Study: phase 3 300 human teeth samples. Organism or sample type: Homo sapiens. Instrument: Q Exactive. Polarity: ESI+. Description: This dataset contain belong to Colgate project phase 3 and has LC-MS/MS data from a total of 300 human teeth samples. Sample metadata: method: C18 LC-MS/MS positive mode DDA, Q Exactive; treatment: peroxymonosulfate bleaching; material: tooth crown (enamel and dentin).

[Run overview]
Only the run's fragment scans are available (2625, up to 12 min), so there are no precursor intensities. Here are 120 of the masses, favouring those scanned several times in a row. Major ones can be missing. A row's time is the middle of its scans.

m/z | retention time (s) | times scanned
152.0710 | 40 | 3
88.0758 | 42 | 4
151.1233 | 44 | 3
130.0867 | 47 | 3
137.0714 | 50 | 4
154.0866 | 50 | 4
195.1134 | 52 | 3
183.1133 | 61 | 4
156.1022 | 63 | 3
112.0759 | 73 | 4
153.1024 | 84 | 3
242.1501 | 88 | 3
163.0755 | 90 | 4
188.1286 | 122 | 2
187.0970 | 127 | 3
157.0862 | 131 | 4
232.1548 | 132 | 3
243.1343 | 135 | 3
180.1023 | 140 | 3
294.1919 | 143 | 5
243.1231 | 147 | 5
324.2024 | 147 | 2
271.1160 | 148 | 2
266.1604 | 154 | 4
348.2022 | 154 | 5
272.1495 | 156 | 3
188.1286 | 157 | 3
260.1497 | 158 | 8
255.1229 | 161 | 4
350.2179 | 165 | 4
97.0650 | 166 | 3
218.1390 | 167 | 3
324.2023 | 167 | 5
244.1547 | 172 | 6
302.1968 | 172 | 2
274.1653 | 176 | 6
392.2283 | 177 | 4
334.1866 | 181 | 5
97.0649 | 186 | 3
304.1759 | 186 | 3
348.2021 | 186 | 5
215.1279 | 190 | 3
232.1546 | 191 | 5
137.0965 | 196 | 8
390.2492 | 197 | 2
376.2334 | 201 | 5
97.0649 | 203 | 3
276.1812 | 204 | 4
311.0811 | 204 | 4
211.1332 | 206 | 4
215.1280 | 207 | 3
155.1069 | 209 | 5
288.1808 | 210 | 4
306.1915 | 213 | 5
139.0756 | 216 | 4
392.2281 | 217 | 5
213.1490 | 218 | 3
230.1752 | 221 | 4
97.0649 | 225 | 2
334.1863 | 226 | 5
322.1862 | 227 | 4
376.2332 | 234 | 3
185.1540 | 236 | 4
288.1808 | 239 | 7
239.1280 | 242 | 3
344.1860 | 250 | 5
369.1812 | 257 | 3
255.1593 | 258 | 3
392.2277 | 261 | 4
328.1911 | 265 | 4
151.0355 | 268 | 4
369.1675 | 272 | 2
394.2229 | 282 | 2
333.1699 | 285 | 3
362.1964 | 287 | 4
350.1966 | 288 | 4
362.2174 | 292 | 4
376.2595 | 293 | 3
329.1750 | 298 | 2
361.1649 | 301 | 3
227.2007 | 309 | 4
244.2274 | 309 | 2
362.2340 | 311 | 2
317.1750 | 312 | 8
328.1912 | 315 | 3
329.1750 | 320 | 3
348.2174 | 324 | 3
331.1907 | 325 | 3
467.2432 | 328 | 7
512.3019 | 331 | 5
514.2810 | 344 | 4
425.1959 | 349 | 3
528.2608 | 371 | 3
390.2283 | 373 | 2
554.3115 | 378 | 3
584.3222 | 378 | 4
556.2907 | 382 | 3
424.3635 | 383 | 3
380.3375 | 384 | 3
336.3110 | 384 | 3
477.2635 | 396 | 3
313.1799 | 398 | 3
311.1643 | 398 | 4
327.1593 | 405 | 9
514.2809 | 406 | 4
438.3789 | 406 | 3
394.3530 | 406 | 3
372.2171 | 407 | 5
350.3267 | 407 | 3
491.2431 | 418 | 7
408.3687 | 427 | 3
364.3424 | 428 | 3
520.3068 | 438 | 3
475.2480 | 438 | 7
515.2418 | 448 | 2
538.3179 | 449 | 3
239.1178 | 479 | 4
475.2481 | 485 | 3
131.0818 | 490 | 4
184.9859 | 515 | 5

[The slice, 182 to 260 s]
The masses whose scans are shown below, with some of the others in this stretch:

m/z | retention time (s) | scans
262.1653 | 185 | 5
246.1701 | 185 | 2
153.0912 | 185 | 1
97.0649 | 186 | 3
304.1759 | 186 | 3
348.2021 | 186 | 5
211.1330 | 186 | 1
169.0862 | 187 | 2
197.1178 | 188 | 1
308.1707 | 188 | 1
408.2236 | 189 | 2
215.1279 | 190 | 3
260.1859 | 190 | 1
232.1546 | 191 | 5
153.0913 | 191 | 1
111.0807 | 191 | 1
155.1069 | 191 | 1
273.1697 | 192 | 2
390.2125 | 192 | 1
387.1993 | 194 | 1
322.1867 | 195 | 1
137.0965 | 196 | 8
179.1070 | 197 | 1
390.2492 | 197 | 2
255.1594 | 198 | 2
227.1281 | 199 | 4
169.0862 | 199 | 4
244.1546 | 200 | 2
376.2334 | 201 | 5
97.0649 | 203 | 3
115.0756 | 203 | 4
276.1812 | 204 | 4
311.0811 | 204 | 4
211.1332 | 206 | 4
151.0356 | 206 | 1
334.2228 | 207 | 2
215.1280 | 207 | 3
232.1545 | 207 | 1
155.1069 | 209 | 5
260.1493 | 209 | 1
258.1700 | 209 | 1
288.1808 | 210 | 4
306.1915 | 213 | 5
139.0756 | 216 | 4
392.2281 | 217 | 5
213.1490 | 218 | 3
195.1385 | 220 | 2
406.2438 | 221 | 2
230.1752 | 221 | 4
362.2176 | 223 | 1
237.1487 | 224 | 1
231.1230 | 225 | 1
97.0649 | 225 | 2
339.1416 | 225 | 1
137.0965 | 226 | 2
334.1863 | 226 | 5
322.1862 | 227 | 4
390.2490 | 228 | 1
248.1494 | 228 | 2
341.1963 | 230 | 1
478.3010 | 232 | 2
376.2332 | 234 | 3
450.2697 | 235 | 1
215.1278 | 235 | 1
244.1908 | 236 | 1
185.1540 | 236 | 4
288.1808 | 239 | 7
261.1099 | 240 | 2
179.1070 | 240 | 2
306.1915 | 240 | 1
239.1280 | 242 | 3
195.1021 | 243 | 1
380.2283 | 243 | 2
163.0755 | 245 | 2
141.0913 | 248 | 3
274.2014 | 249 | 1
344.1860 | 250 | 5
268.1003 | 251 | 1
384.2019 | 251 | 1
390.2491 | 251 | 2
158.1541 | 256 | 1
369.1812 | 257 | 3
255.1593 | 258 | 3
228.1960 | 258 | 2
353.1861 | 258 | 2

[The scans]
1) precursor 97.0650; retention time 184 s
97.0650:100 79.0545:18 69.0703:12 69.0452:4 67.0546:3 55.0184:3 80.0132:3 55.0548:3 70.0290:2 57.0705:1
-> Ion formula C6H9O+; adduct and structure open.
Peak formulas, by exact mass: 97.0650 C6H9O+ (precursor); 79.0545 C6H7+ (H2O lost); 69.0703 C5H9+ (CO lost); 67.0546 C5H7+ (CH2O lost); 55.0548 C4H7+ (C2H2O lost); 55.0184 C3H3O+ (C3H6 lost)

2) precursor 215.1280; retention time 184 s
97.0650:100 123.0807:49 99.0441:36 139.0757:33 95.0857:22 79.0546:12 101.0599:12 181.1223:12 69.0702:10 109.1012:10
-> C11H19O4+; most likely C11H18O4 as [M+H]+. No structure assigned.
Peak formulas, by exact mass: 139.0757 C8H11O2+ (C3H8O2 lost); 109.1012 C8H13+; 101.0599 C5H9O2+; 99.0441 C5H7O2+; 97.0650 C6H9O+; 95.0857 C7H11+; 79.0546 C6H7+; 69.0702 C5H9+

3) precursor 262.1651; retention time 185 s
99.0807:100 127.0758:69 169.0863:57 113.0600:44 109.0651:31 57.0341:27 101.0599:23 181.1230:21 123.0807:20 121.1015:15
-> Ion formula C12H24NO5+; adduct and structure open.
Peak formulas, by exact mass: 181.1230 C11H17O2+; 169.0863 C9H13O3+; 127.0758 C7H11O2+; 121.1015 C9H13+; 113.0600 C6H9O2+; 109.0651 C7H9O+; 101.0599 C5H9O2+; 99.0807 C6H11O+; 57.0341 C3H5O+

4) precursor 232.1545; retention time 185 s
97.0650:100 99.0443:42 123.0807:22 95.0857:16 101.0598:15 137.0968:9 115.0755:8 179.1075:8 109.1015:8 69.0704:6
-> Comes out with scan 2, and together they fit one molecule, C11H18O4, as [M+H]+ there and [M+NH4]+ here. So this ion is probably C11H22NO4+.
Peak formulas, by exact mass: 179.1075 C11H15O2+ (2 H2O + NH3 lost); 137.0968 C9H13O+; 115.0755 C6H11O2+; 109.1015 C8H13+; 101.0598 C5H9O2+; 99.0443 C5H7O2+; 97.0650 C6H9O+; 95.0857 C7H11+; 69.0704 C5H9+

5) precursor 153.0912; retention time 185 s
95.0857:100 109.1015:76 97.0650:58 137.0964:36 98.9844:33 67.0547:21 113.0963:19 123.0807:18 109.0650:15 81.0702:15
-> Ion formula C9H13O2+; adduct and structure open.
Peak formulas, by exact mass: 109.1015 C8H13+ (CO2 lost); 109.0650 C7H9O+ (C2H4O lost); 97.0650 C6H9O+ (C3H4O lost); 95.0857 C7H11+ (C2H2O2 lost); 81.0702 C6H9+ (C3H4O2 lost); 67.0547 C5H7+ (C4H6O2 lost)

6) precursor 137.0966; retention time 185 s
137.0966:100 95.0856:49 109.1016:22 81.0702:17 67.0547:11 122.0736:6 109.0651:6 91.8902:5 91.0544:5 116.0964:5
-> Ion formula C9H13O+; adduct and structure open.
Chance of each structure for C9H12O [M+H]+: 4-Ethyl-2-methylphenol, CCc1ccc(O)c(C)c1 (5%); 2-Ethyl-6-methylphenol, CCc1cccc(C)c1O (4%); Cc1ccc(C(C)O)cc1 (4%); 2-Ethyl-4-methylphenol, CCc1cc(C)ccc1O (3%); something else (84%)
Peak formulas, by exact mass: 137.0966 C9H13O+ (precursor); 122.0736 C8H10O+•; 109.1016 C8H13+ (CO lost); 109.0651 C7H9O+ (C2H4 lost); 95.0856 C7H11+ (C2H2O lost); 91.0544 C7H7+ (C2H6O lost); 81.0702 C6H9+ (C3H4O lost); 67.0547 C5H7+ (C4H6O lost)

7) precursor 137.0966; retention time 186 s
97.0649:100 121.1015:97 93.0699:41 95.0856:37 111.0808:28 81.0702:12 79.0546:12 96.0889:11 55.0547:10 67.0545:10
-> Ion formula C9H13O+; adduct and structure open.
Peak formulas, by exact mass: 111.0808 C7H11O+ (C2H2 lost); 97.0649 C6H9O+ (C3H4 lost); 95.0856 C7H11+ (C2H2O lost); 93.0699 C7H9+ (C2H4O lost); 81.0702 C6H9+ (C3H4O lost); 79.0546 C6H7+ (C3H6O lost); 67.0545 C5H7+ (C4H6O lost); 55.0547 C4H7+ (C5H6O lost)

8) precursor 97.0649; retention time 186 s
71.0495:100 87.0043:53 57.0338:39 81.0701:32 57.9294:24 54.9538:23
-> Ion formula C6H9O+; adduct and structure open.
Peak formulas, by exact mass: 71.0495 C4H7O+ (C2H2 lost); 57.0338 C3H5O+ (C3H4 lost)

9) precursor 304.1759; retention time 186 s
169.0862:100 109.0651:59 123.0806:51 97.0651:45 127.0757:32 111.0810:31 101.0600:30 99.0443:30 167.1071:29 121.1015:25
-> Ion formula C14H26NO6+; adduct and structure open.
Peak formulas, by exact mass: 169.0862 C9H13O3+; 167.1071 C10H15O2+; 127.0757 C7H11O2+; 121.1015 C9H13+; 111.0810 C7H11O+; 109.0651 C7H9O+; 101.0600 C5H9O2+; 99.0443 C5H7O2+; 97.0651 C6H9O+

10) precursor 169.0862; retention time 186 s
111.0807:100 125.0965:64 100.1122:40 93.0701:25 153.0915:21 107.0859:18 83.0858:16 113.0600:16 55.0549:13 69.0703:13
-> Ion formula C9H13O3+; adduct and structure open.
Peak formulas, by exact mass: 125.0965 C8H13O+ (CO2 lost); 113.0600 C6H9O2+ (C3H4O lost); 111.0807 C7H11O+ (C2H2O2 lost); 107.0859 C8H11+ (CH2O3 lost); 93.0701 C7H9+ (C2H4O3 lost); 83.0858 C6H11+ (C3H2O3 lost); 69.0703 C5H9+; 55.0549 C4H7+

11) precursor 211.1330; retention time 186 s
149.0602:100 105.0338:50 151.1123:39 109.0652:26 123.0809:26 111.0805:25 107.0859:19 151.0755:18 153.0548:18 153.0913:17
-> Ion formula C12H19O3+; adduct and structure open.
Peak formulas, by exact mass: 153.0913 C9H13O2+ (C3H6O lost); 153.0548 C8H9O3+ (C4H10 lost); 151.1123 C10H15O+ (C2H4O2 lost); 151.0755 C9H11O2+ (C3H8O lost); 149.0602 C9H9O2+; 111.0805 C7H11O+; 109.0652 C7H9O+; 107.0859 C8H11+; 105.0338 C7H5O+

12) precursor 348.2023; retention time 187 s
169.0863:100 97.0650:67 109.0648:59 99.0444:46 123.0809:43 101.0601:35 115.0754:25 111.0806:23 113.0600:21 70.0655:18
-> Ion formula C16H30NO7+; adduct and structure open.
Peak formulas, by exact mass: 169.0863 C9H13O3+; 115.0754 C6H11O2+; 113.0600 C6H9O2+; 111.0806 C7H11O+; 109.0648 C7H9O+; 101.0601 C5H9O2+; 99.0444 C5H7O2+; 97.0650 C6H9O+

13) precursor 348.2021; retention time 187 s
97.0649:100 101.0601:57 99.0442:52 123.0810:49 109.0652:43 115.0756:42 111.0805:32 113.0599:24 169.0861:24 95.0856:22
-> Ion formula C16H30NO7+; adduct and structure open.
Peak formulas, by exact mass: 169.0861 C9H13O3+; 115.0756 C6H11O2+; 113.0599 C6H9O2+; 111.0805 C7H11O+; 109.0652 C7H9O+; 101.0601 C5H9O2+; 99.0442 C5H7O2+; 97.0649 C6H9O+; 95.0856 C7H11+

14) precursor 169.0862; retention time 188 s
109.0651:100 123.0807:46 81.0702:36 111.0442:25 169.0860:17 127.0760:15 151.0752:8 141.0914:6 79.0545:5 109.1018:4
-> Ion formula C9H13O3+; adduct and structure open.
Peak formulas, by exact mass: 169.0860 C9H13O3+ (precursor); 151.0752 C9H11O2+ (H2O lost); 141.0914 C8H13O2+ (CO lost); 127.0760 C7H11O2+ (C2H2O lost); 111.0442 C6H7O2+ (C3H6O lost); 109.0651 C7H9O+ (C2H4O2 lost); 81.0702 C6H9+ (C3H4O3 lost); 79.0545 C6H7+ (C3H6O3 lost)

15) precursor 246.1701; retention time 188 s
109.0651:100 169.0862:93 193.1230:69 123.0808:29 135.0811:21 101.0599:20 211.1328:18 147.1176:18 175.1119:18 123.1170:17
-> Ion formula C12H24NO4+; adduct and structure open.
Peak formulas, by exact mass: 211.1328 C12H19O3+ (H2O + NH3 lost); 193.1230 C12H17O2+ (2 H2O + NH3 lost); 175.1119 C12H15O+; 169.0862 C9H13O3+; 147.1176 C11H15+; 135.0811 C9H11O+; 123.1170 C9H15+; 109.0651 C7H9O+; 101.0599 C5H9O2+

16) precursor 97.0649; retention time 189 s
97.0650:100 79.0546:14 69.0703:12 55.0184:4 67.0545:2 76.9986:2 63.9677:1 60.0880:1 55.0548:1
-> Ion formula C6H9O+; adduct and structure open.
Peak formulas, by exact mass: 97.0650 C6H9O+ (precursor); 79.0546 C6H7+ (H2O lost); 69.0703 C5H9+ (CO lost); 67.0545 C5H7+ (CH2O lost); 55.0548 C4H7+ (C2H2O lost); 55.0184 C3H3O+ (C3H6 lost)

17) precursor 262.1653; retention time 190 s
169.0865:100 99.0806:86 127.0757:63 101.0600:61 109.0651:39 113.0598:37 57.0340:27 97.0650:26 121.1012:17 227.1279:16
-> C12H24NO5+; most likely C12H20O5 as [M+NH4]+. No structure assigned.
Peak formulas, by exact mass: 227.1279 C12H19O4+ (H2O + NH3 lost); 169.0865 C9H13O3+; 127.0757 C7H11O2+; 121.1012 C9H13+; 113.0598 C6H9O2+; 109.0651 C7H9O+; 101.0600 C5H9O2+; 99.0806 C6H11O+; 97.0650 C6H9O+; 57.0340 C3H5O+

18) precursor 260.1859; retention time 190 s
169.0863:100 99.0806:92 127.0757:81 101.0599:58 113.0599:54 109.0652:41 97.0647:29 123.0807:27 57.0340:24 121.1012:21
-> C13H26NO4+; most likely C13H22O4 as [M+NH4]+. No structure assigned.
Peak formulas, by exact mass: 127.0757 C7H11O2+; 121.1012 C9H13+; 113.0599 C6H9O2+; 109.0652 C7H9O+; 101.0599 C5H9O2+; 99.0806 C6H11O+; 97.0647 C6H9O+; 57.0340 C3H5O+

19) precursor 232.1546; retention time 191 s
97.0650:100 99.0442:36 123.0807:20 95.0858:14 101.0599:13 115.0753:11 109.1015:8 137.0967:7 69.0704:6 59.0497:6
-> Comes out with scan 2, and the two masses fit one molecule, C11H18O4, as [M+H]+ there and [M+NH4]+ here. That would make the ion C11H22NO4+.
Peak formulas, by exact mass: 137.0967 C9H13O+; 115.0753 C6H11O2+; 109.1015 C8H13+; 101.0599 C5H9O2+; 99.0442 C5H7O2+; 97.0650 C6H9O+; 95.0858 C7H11+; 69.0704 C5H9+; 59.0497 C3H7O+

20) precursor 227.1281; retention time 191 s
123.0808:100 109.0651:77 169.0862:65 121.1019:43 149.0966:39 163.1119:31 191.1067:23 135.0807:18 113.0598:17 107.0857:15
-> Ion formula C12H19O4+; adduct and structure open.
Peak formulas, by exact mass: 191.1067 C12H15O2+ (2 H2O lost); 169.0862 C9H13O3+ (C3H6O lost); 163.1119 C11H15O+ (CH2O2 + H2O lost); 149.0966 C10H13O+ (C2H6O3 lost); 135.0807 C9H11O+ (C3H8O3 lost); 121.1019 C9H13+; 113.0598 C6H9O2+; 109.0651 C7H9O+; 107.0857 C8H11+

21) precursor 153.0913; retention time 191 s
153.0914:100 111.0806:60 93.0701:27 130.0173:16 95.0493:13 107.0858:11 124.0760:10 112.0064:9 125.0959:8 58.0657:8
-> Ion formula C9H13O2+; adduct and structure open.
Peak formulas, by exact mass: 153.0914 C9H13O2+ (precursor); 125.0959 C8H13O+ (CO lost); 111.0806 C7H11O+ (C2H2O lost); 107.0858 C8H11+ (CH2O2 lost); 95.0493 C6H7O+ (C3H6O lost); 93.0701 C7H9+ (C2H4O2 lost)

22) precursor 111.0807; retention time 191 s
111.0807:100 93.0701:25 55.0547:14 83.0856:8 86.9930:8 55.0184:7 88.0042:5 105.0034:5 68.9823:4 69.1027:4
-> Ion formula C7H11O+; adduct and structure open.
Peak formulas, by exact mass: 111.0807 C7H11O+ (precursor); 93.0701 C7H9+ (H2O lost); 83.0856 C6H11+ (CO lost); 55.0547 C4H7+ (C3H4O lost); 55.0184 C3H3O+ (C4H8 lost)

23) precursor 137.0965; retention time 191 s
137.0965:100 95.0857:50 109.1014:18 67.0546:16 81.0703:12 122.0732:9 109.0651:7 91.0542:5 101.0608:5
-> Ion formula C9H13O+; adduct and structure open.
Chance of each structure for C9H12O [M+H]+: 4-Ethyl-2-methylphenol, CCc1ccc(O)c(C)c1 (5%); 2-Ethyl-6-methylphenol, CCc1cccc(C)c1O (4%); Cc1ccc(C(C)O)cc1 (4%); 2-Ethyl-4-methylphenol, CCc1cc(C)ccc1O (3%); something else (84%)
Peak formulas, by exact mass: 137.0965 C9H13O+ (precursor); 122.0732 C8H10O+•; 109.1014 C8H13+ (CO lost); 109.0651 C7H9O+ (C2H4 lost); 95.0857 C7H11+ (C2H2O lost); 91.0542 C7H7+ (C2H6O lost); 81.0703 C6H9+ (C3H4O lost); 67.0546 C5H7+ (C4H6O lost)

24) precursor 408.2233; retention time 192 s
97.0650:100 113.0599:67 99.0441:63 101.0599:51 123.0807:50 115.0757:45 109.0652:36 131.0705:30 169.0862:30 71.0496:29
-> C18H34NO9+; most likely C18H30O9 as [M+NH4]+. No structure assigned.
Peak formulas, by exact mass: 169.0862 C9H13O3+; 131.0705 C6H11O3+; 115.0757 C6H11O2+; 113.0599 C6H9O2+; 109.0652 C7H9O+; 101.0599 C5H9O2+; 99.0441 C5H7O2+; 97.0650 C6H9O+; 71.0496 C4H7O+

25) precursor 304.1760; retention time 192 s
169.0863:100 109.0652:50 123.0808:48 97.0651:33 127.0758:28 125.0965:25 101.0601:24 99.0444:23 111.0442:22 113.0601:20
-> C14H26NO6+; most likely C14H22O6 as [M+NH4]+. No structure assigned.
Peak formulas, by exact mass: 169.0863 C9H13O3+; 127.0758 C7H11O2+; 125.0965 C8H13O+; 113.0601 C6H9O2+; 111.0442 C6H7O2+; 109.0652 C7H9O+; 101.0601 C5H9O2+; 99.0444 C5H7O2+; 97.0651 C6H9O+

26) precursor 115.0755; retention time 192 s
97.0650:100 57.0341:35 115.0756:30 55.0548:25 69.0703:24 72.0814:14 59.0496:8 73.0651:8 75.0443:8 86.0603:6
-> Ion formula C6H11O2+; adduct and structure open.
Peak formulas, by exact mass: 115.0756 C6H11O2+ (precursor); 97.0650 C6H9O+ (H2O lost); 75.0443 C3H7O2+ (C3H4 lost); 73.0651 C4H9O+ (C2H2O lost); 69.0703 C5H9+ (CH2O2 lost); 59.0496 C3H7O+ (C3H4O lost); 57.0341 C3H5O+ (C3H6O lost); 55.0548 C4H7+ (C2H4O2 lost)

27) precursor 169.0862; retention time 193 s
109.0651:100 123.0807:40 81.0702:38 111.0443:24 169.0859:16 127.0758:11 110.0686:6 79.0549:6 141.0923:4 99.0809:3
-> Ion formula C9H13O3+; adduct and structure open.
Peak formulas, by exact mass: 169.0859 C9H13O3+ (precursor); 127.0758 C7H11O2+ (C2H2O lost); 111.0443 C6H7O2+ (C3H6O lost); 109.0651 C7H9O+ (C2H4O2 lost); 81.0702 C6H9+ (C3H4O3 lost); 79.0549 C6H7+ (C3H6O3 lost)

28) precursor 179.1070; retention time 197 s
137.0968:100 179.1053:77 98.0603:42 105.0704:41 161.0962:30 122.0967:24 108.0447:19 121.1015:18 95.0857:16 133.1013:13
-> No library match. No confident formula. Losses from the precursor: H2O to 161.0962, C2H2O to 137.0968, CH2O2 to 133.1013. Fragments with one fitting formula: 137.0968 C9H13O+, 133.1013 C10H13+, 122.0967 C8H12N+, 121.1015 C9H13+, 108.0447 C6H6NO+, 105.0704 C8H9+, 95.0857 C7H11+.

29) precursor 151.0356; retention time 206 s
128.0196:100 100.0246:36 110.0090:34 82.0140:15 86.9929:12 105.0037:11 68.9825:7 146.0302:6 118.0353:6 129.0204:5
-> Probably not a sample metabolite as such: magnesium adduct ion, MgC5H7N2O2+.

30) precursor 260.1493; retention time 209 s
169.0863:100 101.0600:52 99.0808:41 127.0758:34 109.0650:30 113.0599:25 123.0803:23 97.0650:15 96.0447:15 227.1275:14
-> C12H22NO5+; most likely C12H18O5 as [M+NH4]+. No structure assigned.
Peak formulas, by exact mass: 169.0863 C9H13O3+ (C3H9NO2 lost); 127.0758 C7H11O2+; 113.0599 C6H9O2+; 109.0650 C7H9O+; 101.0600 C5H9O2+; 99.0808 C6H11O+; 97.0650 C6H9O+

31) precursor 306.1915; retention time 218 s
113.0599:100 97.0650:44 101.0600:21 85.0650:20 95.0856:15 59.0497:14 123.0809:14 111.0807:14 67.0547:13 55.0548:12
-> C14H28NO6+; most likely C14H24O6 as [M+NH4]+. No structure assigned.
Peak formulas, by exact mass: 113.0599 C6H9O2+; 111.0807 C7H11O+; 101.0600 C5H9O2+; 97.0650 C6H9O+; 95.0856 C7H11+; 85.0650 C5H9O+; 67.0547 C5H7+; 59.0497 C3H7O+; 55.0548 C4H7+

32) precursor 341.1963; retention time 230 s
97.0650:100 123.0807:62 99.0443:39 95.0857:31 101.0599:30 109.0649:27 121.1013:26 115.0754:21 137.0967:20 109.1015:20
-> Tentative composition C18H29O6+.
Peak formulas, by exact mass: 137.0967 C9H13O+; 121.1013 C9H13+; 115.0754 C6H11O2+; 109.1015 C8H13+; 109.0649 C7H9O+; 101.0599 C5H9O2+; 99.0443 C5H7O2+; 97.0650 C6H9O+; 95.0857 C7H11+

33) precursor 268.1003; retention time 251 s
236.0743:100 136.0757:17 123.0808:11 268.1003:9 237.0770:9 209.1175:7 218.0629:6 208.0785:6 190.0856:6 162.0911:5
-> C13H18NO3S+; most likely C13H17NO3S as [M+H]+. No structure assigned.
Peak formulas, by exact mass: 268.1003 C13H18NO3S+ (precursor); 236.0743 C12H14NO2S+ (CH4O lost); 218.0629 C12H12NOS+; 209.1175 C12H17O3+ (CHNS lost); 162.0911 C10H12NO+; 136.0757 C8H10NO+

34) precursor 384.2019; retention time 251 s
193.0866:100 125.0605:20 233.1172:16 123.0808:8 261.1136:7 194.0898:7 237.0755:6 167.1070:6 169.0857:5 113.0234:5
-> C19H30NO7+; most likely C19H26O7 as [M+NH4]+. No structure assigned.
Peak formulas, by exact mass: 237.0755 C12H13O5+; 233.1172 C14H17O3+; 193.0866 C11H13O3+; 169.0857 C9H13O3+; 167.1070 C10H15O2+; 125.0605 C7H9O2+; 113.0234 C5H5O3+

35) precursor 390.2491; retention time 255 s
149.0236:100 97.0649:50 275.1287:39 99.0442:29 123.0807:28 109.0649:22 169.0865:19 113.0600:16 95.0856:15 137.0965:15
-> Tentative composition C19H36NO7+.
Peak formulas, by exact mass: 169.0865 C9H13O3+; 149.0236 C8H5O3+; 137.0965 C9H13O+; 113.0600 C6H9O2+; 109.0649 C7H9O+; 99.0442 C5H7O2+; 97.0649 C6H9O+; 95.0856 C7H11+

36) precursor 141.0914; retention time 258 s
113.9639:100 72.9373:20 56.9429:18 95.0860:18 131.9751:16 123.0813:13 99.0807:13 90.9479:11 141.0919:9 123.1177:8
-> C8H13O2+; most likely C8H12O2 as [M+H]+. No structure assigned. Some main peaks are unassigned, so the spectrum may be mixed.

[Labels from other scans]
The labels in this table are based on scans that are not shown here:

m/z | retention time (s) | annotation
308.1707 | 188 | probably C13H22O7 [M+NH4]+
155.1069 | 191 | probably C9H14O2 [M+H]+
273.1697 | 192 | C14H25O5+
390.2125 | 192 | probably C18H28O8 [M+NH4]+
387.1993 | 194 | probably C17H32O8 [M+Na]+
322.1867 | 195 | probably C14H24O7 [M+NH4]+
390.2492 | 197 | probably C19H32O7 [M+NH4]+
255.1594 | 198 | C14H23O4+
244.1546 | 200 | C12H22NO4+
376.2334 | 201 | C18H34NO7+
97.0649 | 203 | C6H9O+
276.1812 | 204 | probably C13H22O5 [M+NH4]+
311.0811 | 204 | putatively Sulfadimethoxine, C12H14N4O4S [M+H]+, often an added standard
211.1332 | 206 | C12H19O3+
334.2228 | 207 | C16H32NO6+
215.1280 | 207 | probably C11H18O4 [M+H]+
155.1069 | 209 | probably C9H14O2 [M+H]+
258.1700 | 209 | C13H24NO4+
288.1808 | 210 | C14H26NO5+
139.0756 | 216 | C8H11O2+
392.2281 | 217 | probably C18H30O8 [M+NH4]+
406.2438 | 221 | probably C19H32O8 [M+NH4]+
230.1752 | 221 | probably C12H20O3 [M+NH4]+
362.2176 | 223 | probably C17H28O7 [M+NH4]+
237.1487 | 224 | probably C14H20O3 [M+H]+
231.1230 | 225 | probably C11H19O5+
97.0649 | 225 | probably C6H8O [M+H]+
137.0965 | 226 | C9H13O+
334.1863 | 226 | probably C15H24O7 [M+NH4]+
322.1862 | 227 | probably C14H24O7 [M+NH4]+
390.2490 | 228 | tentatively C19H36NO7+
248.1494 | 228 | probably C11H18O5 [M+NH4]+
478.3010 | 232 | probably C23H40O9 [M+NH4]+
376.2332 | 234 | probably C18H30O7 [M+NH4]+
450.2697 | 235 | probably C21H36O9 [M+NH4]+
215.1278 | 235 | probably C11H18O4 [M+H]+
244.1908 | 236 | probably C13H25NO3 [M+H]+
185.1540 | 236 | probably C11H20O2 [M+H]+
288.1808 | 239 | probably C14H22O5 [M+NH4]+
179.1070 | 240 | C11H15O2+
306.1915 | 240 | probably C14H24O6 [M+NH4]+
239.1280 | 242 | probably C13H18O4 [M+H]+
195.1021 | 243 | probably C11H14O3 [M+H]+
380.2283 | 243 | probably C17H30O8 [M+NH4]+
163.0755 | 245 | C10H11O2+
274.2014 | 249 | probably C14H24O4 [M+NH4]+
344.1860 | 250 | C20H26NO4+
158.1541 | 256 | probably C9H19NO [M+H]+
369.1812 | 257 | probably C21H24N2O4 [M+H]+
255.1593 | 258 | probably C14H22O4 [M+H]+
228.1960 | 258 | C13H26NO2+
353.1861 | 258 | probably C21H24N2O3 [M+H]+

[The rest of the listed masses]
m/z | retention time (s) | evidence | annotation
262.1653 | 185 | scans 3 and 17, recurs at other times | probably C12H20O5 [M+NH4]+ (perhaps background, or a peak's tail)
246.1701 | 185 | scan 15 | C12H24NO4+
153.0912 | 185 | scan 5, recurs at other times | C9H13O2+ (perhaps background, or a peak's tail)
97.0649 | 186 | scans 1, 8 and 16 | C6H9O+
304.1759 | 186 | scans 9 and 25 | probably C14H22O6 [M+NH4]+
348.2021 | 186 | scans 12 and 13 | C16H30NO7+
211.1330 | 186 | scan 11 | C12H19O3+
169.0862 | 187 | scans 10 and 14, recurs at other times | C9H13O3+ (perhaps background, or a peak's tail)
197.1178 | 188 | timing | probably [M+H-H2O]+ of the molecule that gives 215.1279 (C11H18O4)
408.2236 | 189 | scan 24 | probably C18H30O9 [M+NH4]+
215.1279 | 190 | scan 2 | probably C11H18O4 [M+H]+
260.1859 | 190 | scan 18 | probably C13H22O4 [M+NH4]+
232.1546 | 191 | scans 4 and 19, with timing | probably [M+NH4]+ of the molecule that gives 215.1279 (C11H18O4)
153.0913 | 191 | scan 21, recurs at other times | C9H13O2+ (perhaps background, or a peak's tail)
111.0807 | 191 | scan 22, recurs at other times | C7H11O+ (perhaps background, or a peak's tail)
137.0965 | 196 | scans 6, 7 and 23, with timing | probably [M+H-H2O]+ of the molecule that gives 155.1069 (C9H14O2)
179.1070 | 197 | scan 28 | not assigned
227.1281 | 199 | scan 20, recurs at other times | C12H19O4+ (perhaps background, or a peak's tail)
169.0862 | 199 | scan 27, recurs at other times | C9H13O3+ (perhaps background, or a peak's tail)
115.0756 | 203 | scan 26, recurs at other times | C6H11O2+ (perhaps background, or a peak's tail)
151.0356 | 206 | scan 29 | probably a magnesium adduct ion
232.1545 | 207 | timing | probably [M+NH4]+ of the molecule that gives 215.1280 (C11H18O4)
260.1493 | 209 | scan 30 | probably C12H18O5 [M+NH4]+
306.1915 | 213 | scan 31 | probably C14H24O6 [M+NH4]+
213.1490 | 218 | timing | probably [M+H]+ of the molecule that gives 230.1752 (C12H20O3)
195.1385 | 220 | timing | probably [M+H-H2O]+ of the molecule that gives 230.1752 (C12H20O3)
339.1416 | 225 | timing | probably [M+Na]+ of the molecule that gives 334.1863 (C15H24O7)
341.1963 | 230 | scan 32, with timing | probably [M+H-H2O]+ of the molecule that gives 376.2332 (C18H30O7)
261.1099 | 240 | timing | probably [M+Na]+ of the molecule that gives 239.1280 (C13H18O4)
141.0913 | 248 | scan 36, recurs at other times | probably C8H12O2 [M+H]+ (the spectrum may be mixed) (perhaps background, or a peak's tail)
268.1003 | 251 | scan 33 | probably C13H17NO3S [M+H]+
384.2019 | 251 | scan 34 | probably C19H26O7 [M+NH4]+
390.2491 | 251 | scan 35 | tentatively C19H36NO7+

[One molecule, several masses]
- At 190 s, 3 masses probably come from one molecule, C11H18O4: 215.1279 [M+H]+, 232.1546 [M+NH4]+ and 197.1178 [M+H-H2O]+.
- At 191 s, 2 masses probably come from one molecule, C9H14O2: 155.1069 [M+H]+ and 137.0965 [M+H-H2O]+.
- At 207 s, 2 masses probably come from one molecule, C11H18O4: 215.1280 [M+H]+ and 232.1545 [M+NH4]+.
- At 221 s, 3 masses probably come from one molecule, C12H20O3: 230.1752 [M+NH4]+, 213.1490 [M+H]+ and 195.1385 [M+H-H2O]+.
- At 226 s, 2 masses probably come from one molecule, C15H24O7: 334.1863 [M+NH4]+ and 339.1416 [M+Na]+.
- At 234 s, 2 masses probably come from one molecule, C18H30O7: 376.2332 [M+NH4]+ and 341.1963 [M+H-H2O]+.
- At 242 s, 2 masses probably come from one molecule, C13H18O4: 239.1280 [M+H]+ and 261.1099 [M+Na]+.